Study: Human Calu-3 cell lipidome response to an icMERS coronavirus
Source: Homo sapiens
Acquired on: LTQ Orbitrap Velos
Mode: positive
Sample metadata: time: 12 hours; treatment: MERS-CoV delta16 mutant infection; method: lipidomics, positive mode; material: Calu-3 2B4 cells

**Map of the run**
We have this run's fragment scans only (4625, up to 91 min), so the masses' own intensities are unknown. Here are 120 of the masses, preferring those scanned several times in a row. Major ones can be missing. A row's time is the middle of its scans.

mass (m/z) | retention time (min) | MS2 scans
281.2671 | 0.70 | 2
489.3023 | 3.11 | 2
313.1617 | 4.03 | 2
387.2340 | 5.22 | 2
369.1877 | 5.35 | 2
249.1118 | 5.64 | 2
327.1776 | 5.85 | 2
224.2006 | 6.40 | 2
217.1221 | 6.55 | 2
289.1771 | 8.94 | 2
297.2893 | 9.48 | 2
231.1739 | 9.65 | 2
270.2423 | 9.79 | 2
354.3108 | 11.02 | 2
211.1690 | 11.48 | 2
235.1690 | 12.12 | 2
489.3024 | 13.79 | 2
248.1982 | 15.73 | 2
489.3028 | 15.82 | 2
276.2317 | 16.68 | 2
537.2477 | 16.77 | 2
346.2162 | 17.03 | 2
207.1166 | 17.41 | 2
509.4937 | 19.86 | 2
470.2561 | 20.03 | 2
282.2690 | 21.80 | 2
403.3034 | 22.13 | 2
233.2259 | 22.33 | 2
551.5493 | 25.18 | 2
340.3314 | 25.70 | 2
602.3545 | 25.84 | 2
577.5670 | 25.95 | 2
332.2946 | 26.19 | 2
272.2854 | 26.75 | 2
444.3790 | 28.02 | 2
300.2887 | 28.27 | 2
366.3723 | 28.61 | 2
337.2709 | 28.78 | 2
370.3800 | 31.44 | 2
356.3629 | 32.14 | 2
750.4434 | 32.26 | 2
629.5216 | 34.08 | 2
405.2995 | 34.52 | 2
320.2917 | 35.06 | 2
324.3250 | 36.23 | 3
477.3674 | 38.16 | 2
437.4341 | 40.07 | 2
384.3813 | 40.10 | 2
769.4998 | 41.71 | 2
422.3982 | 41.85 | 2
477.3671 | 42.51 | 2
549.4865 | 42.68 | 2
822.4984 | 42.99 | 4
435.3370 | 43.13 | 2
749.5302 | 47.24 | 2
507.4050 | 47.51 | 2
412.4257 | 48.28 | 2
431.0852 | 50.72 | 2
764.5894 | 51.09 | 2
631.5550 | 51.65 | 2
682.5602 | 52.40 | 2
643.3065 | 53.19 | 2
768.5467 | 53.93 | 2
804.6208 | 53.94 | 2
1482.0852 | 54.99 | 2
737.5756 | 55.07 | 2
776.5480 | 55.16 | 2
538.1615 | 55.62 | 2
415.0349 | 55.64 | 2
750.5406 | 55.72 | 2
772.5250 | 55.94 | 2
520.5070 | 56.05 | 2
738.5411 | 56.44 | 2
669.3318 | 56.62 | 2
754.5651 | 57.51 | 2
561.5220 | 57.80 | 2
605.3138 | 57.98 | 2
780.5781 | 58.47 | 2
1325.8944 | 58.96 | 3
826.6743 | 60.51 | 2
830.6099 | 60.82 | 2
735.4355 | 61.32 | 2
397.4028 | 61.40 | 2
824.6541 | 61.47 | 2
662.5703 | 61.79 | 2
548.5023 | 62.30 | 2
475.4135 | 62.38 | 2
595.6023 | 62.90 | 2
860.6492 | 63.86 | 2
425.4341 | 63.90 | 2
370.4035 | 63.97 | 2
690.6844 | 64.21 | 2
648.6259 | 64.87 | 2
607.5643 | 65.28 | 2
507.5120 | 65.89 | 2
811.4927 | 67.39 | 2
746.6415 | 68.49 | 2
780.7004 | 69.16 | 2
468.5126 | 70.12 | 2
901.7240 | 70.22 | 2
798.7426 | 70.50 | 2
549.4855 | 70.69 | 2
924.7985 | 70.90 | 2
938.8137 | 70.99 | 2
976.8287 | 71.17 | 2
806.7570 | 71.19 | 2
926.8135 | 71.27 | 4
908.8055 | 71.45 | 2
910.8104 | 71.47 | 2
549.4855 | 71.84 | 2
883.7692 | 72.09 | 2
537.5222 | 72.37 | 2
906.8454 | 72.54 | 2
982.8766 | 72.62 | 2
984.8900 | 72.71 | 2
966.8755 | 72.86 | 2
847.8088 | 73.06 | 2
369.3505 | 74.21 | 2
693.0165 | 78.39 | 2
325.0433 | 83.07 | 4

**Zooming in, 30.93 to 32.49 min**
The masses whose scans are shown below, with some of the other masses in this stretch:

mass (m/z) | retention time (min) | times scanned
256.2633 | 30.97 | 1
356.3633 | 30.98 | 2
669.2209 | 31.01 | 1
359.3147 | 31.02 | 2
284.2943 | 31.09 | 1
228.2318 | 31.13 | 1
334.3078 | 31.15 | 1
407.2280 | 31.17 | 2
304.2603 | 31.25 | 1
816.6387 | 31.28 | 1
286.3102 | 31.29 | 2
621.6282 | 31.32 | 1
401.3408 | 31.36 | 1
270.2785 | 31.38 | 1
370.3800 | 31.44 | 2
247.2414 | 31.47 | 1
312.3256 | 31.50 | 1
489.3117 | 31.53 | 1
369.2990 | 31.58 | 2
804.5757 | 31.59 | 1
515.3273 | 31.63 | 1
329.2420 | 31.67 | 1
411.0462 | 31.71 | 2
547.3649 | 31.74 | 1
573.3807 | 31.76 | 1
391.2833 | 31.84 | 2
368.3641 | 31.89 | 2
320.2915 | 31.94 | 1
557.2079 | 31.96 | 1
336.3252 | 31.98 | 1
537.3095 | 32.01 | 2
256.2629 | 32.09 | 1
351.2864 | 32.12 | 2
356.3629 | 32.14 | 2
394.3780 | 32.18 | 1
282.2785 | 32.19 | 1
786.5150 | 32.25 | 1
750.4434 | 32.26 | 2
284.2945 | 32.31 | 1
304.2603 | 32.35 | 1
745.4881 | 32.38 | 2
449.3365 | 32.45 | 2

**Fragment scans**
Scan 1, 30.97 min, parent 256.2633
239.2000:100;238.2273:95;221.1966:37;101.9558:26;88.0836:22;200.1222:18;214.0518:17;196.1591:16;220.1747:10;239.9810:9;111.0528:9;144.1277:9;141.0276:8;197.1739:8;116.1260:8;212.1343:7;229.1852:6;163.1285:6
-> Ion formula probably C16H34NO+. A better scan would help confirm this. Some main peaks are unassigned, so the spectrum may be mixed.

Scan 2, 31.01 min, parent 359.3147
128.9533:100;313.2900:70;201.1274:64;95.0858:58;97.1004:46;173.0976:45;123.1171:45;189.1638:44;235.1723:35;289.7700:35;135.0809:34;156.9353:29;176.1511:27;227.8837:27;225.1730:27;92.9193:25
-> Ion formula probably C21H43O4+.

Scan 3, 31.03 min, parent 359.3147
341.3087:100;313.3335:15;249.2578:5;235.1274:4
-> Ion formula probably C21H43O4+.

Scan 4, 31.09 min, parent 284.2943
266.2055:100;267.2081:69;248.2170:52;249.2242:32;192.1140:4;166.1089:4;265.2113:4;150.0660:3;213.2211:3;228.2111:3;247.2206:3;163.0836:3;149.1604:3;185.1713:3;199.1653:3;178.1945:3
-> Ion formula probably C18H38NO+. Some main peaks are unassigned, so the spectrum may be mixed.

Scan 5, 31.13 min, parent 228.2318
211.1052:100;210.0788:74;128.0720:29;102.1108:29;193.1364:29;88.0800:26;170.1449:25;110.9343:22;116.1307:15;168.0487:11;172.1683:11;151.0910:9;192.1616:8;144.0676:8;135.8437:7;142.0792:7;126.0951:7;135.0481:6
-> Ion formula probably C14H30NO+. A better scan would help confirm this. Some main peaks are unassigned, so the spectrum may be mixed.

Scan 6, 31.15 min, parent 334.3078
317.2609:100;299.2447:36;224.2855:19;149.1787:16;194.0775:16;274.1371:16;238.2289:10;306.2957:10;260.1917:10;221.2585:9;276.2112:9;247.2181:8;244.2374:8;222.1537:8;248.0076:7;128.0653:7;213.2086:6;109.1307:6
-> Ion formula probably C20H41NNaO+. This ion alone may not settle the call.

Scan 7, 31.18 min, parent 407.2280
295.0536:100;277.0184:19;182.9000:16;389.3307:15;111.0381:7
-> Ion formula C20H39O4S2+; adduct and structure open. A better scan would help confirm this. Some main peaks are unassigned, so the spectrum may be mixed.

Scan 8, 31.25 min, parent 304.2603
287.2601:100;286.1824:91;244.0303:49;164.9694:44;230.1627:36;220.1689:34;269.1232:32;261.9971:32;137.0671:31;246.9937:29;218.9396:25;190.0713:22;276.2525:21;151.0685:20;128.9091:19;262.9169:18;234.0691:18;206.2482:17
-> Ion formula C18H35NNaO+; adduct and structure open. This ion alone may not settle the call. Some main peaks are unassigned, so the spectrum may be mixed.

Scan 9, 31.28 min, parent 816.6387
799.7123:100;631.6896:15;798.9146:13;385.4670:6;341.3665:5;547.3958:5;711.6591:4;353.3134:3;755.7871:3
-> Ion formula C42H90NO13+; adduct and structure open. A better scan would help confirm this. Some main peaks are unassigned, so the spectrum may be mixed.

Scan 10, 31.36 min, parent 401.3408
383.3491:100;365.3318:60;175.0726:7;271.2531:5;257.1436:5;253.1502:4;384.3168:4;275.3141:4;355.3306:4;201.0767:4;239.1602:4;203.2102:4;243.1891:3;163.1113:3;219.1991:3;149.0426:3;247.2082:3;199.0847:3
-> Ion formula C27H45O2+; adduct and structure open. A better scan would help confirm this. Some main peaks are unassigned, so the spectrum may be mixed.

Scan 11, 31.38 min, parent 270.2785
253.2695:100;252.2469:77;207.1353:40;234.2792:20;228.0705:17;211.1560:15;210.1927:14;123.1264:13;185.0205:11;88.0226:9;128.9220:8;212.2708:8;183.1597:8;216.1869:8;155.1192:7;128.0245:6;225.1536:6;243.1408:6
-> Ion formula probably C17H36NO+. Some main peaks are unassigned, so the spectrum may be mixed.

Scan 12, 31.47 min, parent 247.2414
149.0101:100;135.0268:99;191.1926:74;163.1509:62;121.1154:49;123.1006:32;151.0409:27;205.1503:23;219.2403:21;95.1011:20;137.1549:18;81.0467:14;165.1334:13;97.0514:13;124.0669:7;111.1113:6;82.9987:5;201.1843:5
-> Ion formula C18H31+; adduct and structure open. A better scan would help confirm this. Some main peaks are unassigned, so the spectrum may be mixed.

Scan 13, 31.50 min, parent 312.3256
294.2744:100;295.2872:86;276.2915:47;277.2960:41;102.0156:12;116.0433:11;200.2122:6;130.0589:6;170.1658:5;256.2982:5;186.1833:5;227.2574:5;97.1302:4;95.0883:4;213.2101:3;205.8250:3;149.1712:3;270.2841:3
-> Ion formula probably C20H42NO+. A better scan would help confirm this.

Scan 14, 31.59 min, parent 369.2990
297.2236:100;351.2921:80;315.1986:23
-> Ion formula probably C22H41O4+. A better scan would help confirm this. Some main peaks are unassigned, so the spectrum may be mixed.

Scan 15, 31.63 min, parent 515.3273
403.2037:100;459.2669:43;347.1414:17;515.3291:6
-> Likely formula C31H47O4P ([M+H]+, ion C31H48O4P+). (p = 0.85).
Peaks: 515.3291: C31H48O4P+ (precursor); 459.2669: C27H40O4P+ loss of C4H8; 403.2037: C23H32O4P+ loss of C8H16; 347.1414: C19H24O4P+ loss of C12H24

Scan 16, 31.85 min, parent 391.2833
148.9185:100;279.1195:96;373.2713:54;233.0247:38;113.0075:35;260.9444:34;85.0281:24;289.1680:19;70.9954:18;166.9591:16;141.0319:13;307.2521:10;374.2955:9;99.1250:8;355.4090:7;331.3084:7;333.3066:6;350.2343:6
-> Ion formula probably C24H39O4+. Some main peaks are unassigned, so the spectrum may be mixed.

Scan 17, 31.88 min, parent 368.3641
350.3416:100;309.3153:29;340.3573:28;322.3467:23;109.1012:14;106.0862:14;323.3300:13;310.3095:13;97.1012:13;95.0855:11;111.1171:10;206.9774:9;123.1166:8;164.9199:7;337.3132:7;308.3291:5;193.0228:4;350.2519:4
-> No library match. No confident formula. Low-mass fragments fit 123.1166 C9H15+, 111.1171 C8H15+, 109.1012 C8H13+, 106.0862 C4H12NO2+, 97.1012 C7H13+, 95.0855 C7H11+.

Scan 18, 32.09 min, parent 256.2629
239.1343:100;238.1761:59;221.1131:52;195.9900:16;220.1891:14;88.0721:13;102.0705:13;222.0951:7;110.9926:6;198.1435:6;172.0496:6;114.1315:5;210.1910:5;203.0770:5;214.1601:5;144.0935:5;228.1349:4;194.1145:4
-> Ion formula probably C16H34NO+. Some main peaks are unassigned, so the spectrum may be mixed.

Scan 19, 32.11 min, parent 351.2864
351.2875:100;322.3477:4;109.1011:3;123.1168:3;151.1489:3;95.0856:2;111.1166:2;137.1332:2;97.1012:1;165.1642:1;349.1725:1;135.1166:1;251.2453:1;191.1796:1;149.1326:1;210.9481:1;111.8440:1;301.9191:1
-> Ion formula probably C20H40NaO3+. This ion alone may not settle the call. (p = 0.70).
Peaks: 351.2875: C20H40NaO3+ (precursor); 191.1796: C14H23+; 165.1642: C12H21+; 151.1489: C11H19+; 149.1326: C11H17+; 137.1332: C10H17+; 135.1166: C10H15+; 123.1168: C9H15+; 111.1166: C8H15+; 109.1011: C8H13+; 97.1012: C7H13+; 95.0856: C7H11+

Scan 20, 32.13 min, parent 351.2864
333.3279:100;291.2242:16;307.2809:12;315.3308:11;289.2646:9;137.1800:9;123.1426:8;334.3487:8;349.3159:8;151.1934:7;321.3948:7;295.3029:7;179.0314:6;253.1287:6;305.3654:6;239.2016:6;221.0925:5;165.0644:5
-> Ion formula probably C20H40NaO3+. This ion alone may not settle the call.

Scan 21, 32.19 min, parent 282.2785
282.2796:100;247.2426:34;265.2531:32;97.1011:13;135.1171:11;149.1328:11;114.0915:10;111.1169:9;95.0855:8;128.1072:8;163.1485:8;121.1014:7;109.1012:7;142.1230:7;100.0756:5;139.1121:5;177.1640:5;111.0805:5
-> A weak lead: FA 18:1 amide, C18H35NO, [M+H]+. (p = 0.61).
Peaks: 282.2796: C18H36NO+ (precursor); 265.2531: C18H33O+ loss of NH3; 247.2426: C18H31+ loss of H2O + NH3; 149.1328: C11H17+; 142.1230: C8H16NO+ loss of C10H20; 139.1121: C9H15O+ loss of C9H21N; 135.1171: C10H15+; 128.1072: C7H14NO+ loss of C11H22; 121.1014: C9H13+; 114.0915: C6H12NO+ loss of C12H24; 111.1169: C8H15+ loss of C10H21NO; 111.0805: C7H11O+ loss of C11H25N; 109.1012: C8H13+ loss of C10H23NO; 100.0756: C5H10NO+ loss of C13H26; 97.1011: C7H13+ loss of C11H23NO; 95.0855: C7H11+ loss of C11H25NO

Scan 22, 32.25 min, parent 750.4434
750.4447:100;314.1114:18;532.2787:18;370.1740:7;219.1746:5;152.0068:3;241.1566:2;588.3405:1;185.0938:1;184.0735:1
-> Likely formula C44H61N3O6 ([M+Na]+, ion C44H61N3NaO6+). (p = 0.86).
Peaks: 750.4447: C44H61N3NaO6+ (precursor); 588.3405: C33H47N3NaO5+ loss of C11H14O; 532.2787: C29H39N3NaO5+; 370.1740: C18H25N3NaO4+; 314.1114: C14H17N3NaO4+; 241.1566: C15H22NaO+; 219.1746: C15H23O+; 185.0938: C11H14NaO+; 152.0068: C3H3N3NaO3+
Possible structures for C44H61N3O6 [M+Na]+ (probability): CC(C)(C)c1cc(Cn2c(=O)n(Cc3cc(C(C)(C)C)c(O)c(C(C)(C)C)c3)c(=O)n(Cc3cc(C(C)(C)C)c(O)c(C(C)(C)C)c3)c2=O)ccc1O, p=0.24; CCCCc1cc(O)ccc1Cn1c(=O)n(Cc2cc(CCCC)c(O)c(CCCC)c2)c(=O)n(Cc2cc(CCCC)c(O)c(CCCC)c2)c1=O, p=0.03; none of these, p=0.73

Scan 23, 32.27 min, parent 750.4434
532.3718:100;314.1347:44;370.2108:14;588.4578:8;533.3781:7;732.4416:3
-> Likely formula C44H61N3O6 ([M+Na]+, ion C44H61N3NaO6+). A better scan would help confirm this. (p = 0.80).
Peaks: 588.4578: C43H58N+ loss of CH3N2NaO6; 532.3718: C28H51N3NaO5+; 370.2108: C19H29N3NaO3+; 314.1347: C13H20N3O6+
Possible structures for C44H61N3O6 [M+Na]+ (probability): CC(C)(C)c1cc(Cn2c(=O)n(Cc3cc(C(C)(C)C)c(O)c(C(C)(C)C)c3)c(=O)n(Cc3cc(C(C)(C)C)c(O)c(C(C)(C)C)c3)c2=O)ccc1O, p=0.17; none of these, p=0.83

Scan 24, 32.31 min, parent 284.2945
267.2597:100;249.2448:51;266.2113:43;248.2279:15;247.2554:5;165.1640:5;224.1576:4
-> Ion formula probably C18H38NO+. Some main peaks are unassigned, so the spectrum may be mixed.

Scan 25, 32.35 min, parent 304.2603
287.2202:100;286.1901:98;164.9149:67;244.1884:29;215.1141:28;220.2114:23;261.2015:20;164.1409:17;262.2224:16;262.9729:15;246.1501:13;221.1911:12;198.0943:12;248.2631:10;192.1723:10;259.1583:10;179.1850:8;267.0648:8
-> Ion formula C18H35NNaO+; adduct and structure open. This ion alone may not settle the call.

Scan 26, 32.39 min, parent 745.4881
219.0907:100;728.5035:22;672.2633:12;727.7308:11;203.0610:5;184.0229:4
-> Ion formula probably C44H65N4O6+. This ion alone may not settle the call.

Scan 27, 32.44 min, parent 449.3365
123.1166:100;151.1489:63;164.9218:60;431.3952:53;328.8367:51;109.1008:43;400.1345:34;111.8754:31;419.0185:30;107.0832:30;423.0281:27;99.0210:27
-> Ion formula probably C26H45N2O4+.

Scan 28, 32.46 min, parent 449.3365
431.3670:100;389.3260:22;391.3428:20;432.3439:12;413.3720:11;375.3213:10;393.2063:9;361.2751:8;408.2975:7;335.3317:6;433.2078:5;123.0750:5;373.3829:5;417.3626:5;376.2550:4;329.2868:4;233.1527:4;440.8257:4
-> Ion formula probably C26H45N2O4+. A better scan would help confirm this.

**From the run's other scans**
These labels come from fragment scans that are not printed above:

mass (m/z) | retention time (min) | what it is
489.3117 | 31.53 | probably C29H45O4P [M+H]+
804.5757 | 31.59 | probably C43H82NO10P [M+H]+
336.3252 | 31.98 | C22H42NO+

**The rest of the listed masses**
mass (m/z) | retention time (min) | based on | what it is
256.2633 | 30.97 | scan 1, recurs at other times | tentatively C16H34NO+ (the spectrum may be mixed) (perhaps background, or a peak's tail)
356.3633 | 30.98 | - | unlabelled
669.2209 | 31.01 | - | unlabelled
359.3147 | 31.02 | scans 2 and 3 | tentatively C21H43O4+
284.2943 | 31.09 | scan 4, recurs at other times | tentatively C18H38NO+ (the spectrum may be mixed) (perhaps background, or a peak's tail)
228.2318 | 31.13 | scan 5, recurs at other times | tentatively C14H30NO+ (the spectrum may be mixed) (perhaps background, or a peak's tail)
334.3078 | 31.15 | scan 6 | tentatively C20H41NNaO+
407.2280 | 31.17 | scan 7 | probably C20H39O4S2+ (the spectrum may be mixed)
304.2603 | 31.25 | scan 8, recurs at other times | probably C18H35NNaO+ (the spectrum may be mixed) (perhaps background, or a peak's tail)
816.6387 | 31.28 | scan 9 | probably C42H90NO13+ (the spectrum may be mixed)
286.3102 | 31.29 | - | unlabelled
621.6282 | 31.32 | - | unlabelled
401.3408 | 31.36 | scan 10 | probably C27H45O2+ (the spectrum may be mixed)
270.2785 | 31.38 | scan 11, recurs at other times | tentatively C17H36NO+ (the spectrum may be mixed) (perhaps background, or a peak's tail)
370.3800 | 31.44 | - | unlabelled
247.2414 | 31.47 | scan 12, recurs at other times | probably C18H31+ (the spectrum may be mixed) (perhaps background, or a peak's tail)
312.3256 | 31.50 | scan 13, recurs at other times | tentatively C20H42NO+ (perhaps background, or a peak's tail)
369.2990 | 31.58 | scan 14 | tentatively C22H41O4+ (the spectrum may be mixed)
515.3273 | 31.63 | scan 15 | probably C31H47O4P [M+H]+
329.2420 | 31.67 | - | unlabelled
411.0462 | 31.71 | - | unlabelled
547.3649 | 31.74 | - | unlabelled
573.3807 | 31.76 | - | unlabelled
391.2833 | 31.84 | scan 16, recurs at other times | tentatively C24H39O4+ (the spectrum may be mixed) (perhaps background, or a peak's tail)
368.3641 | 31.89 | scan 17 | unlabelled
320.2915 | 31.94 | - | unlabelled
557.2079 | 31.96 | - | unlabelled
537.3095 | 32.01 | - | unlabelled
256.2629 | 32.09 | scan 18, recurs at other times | tentatively C16H34NO+ (the spectrum may be mixed) (perhaps background, or a peak's tail)
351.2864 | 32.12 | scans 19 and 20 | tentatively C20H40NaO3+
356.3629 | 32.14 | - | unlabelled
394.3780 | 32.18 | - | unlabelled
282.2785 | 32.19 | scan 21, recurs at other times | tentatively FA 18:1 amide, C18H35NO [M+H]+, usually a lab contaminant (perhaps background, or a peak's tail)
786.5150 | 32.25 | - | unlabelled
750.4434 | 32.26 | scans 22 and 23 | probably C44H61N3O6 [M+Na]+
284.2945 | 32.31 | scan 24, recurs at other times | tentatively C18H38NO+ (the spectrum may be mixed) (perhaps background, or a peak's tail)
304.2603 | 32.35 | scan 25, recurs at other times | probably C18H35NNaO+ (perhaps background, or a peak's tail)
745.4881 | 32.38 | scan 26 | tentatively C44H65N4O6+
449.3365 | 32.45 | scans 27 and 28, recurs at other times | tentatively C26H45N2O4+ (perhaps background, or a peak's tail)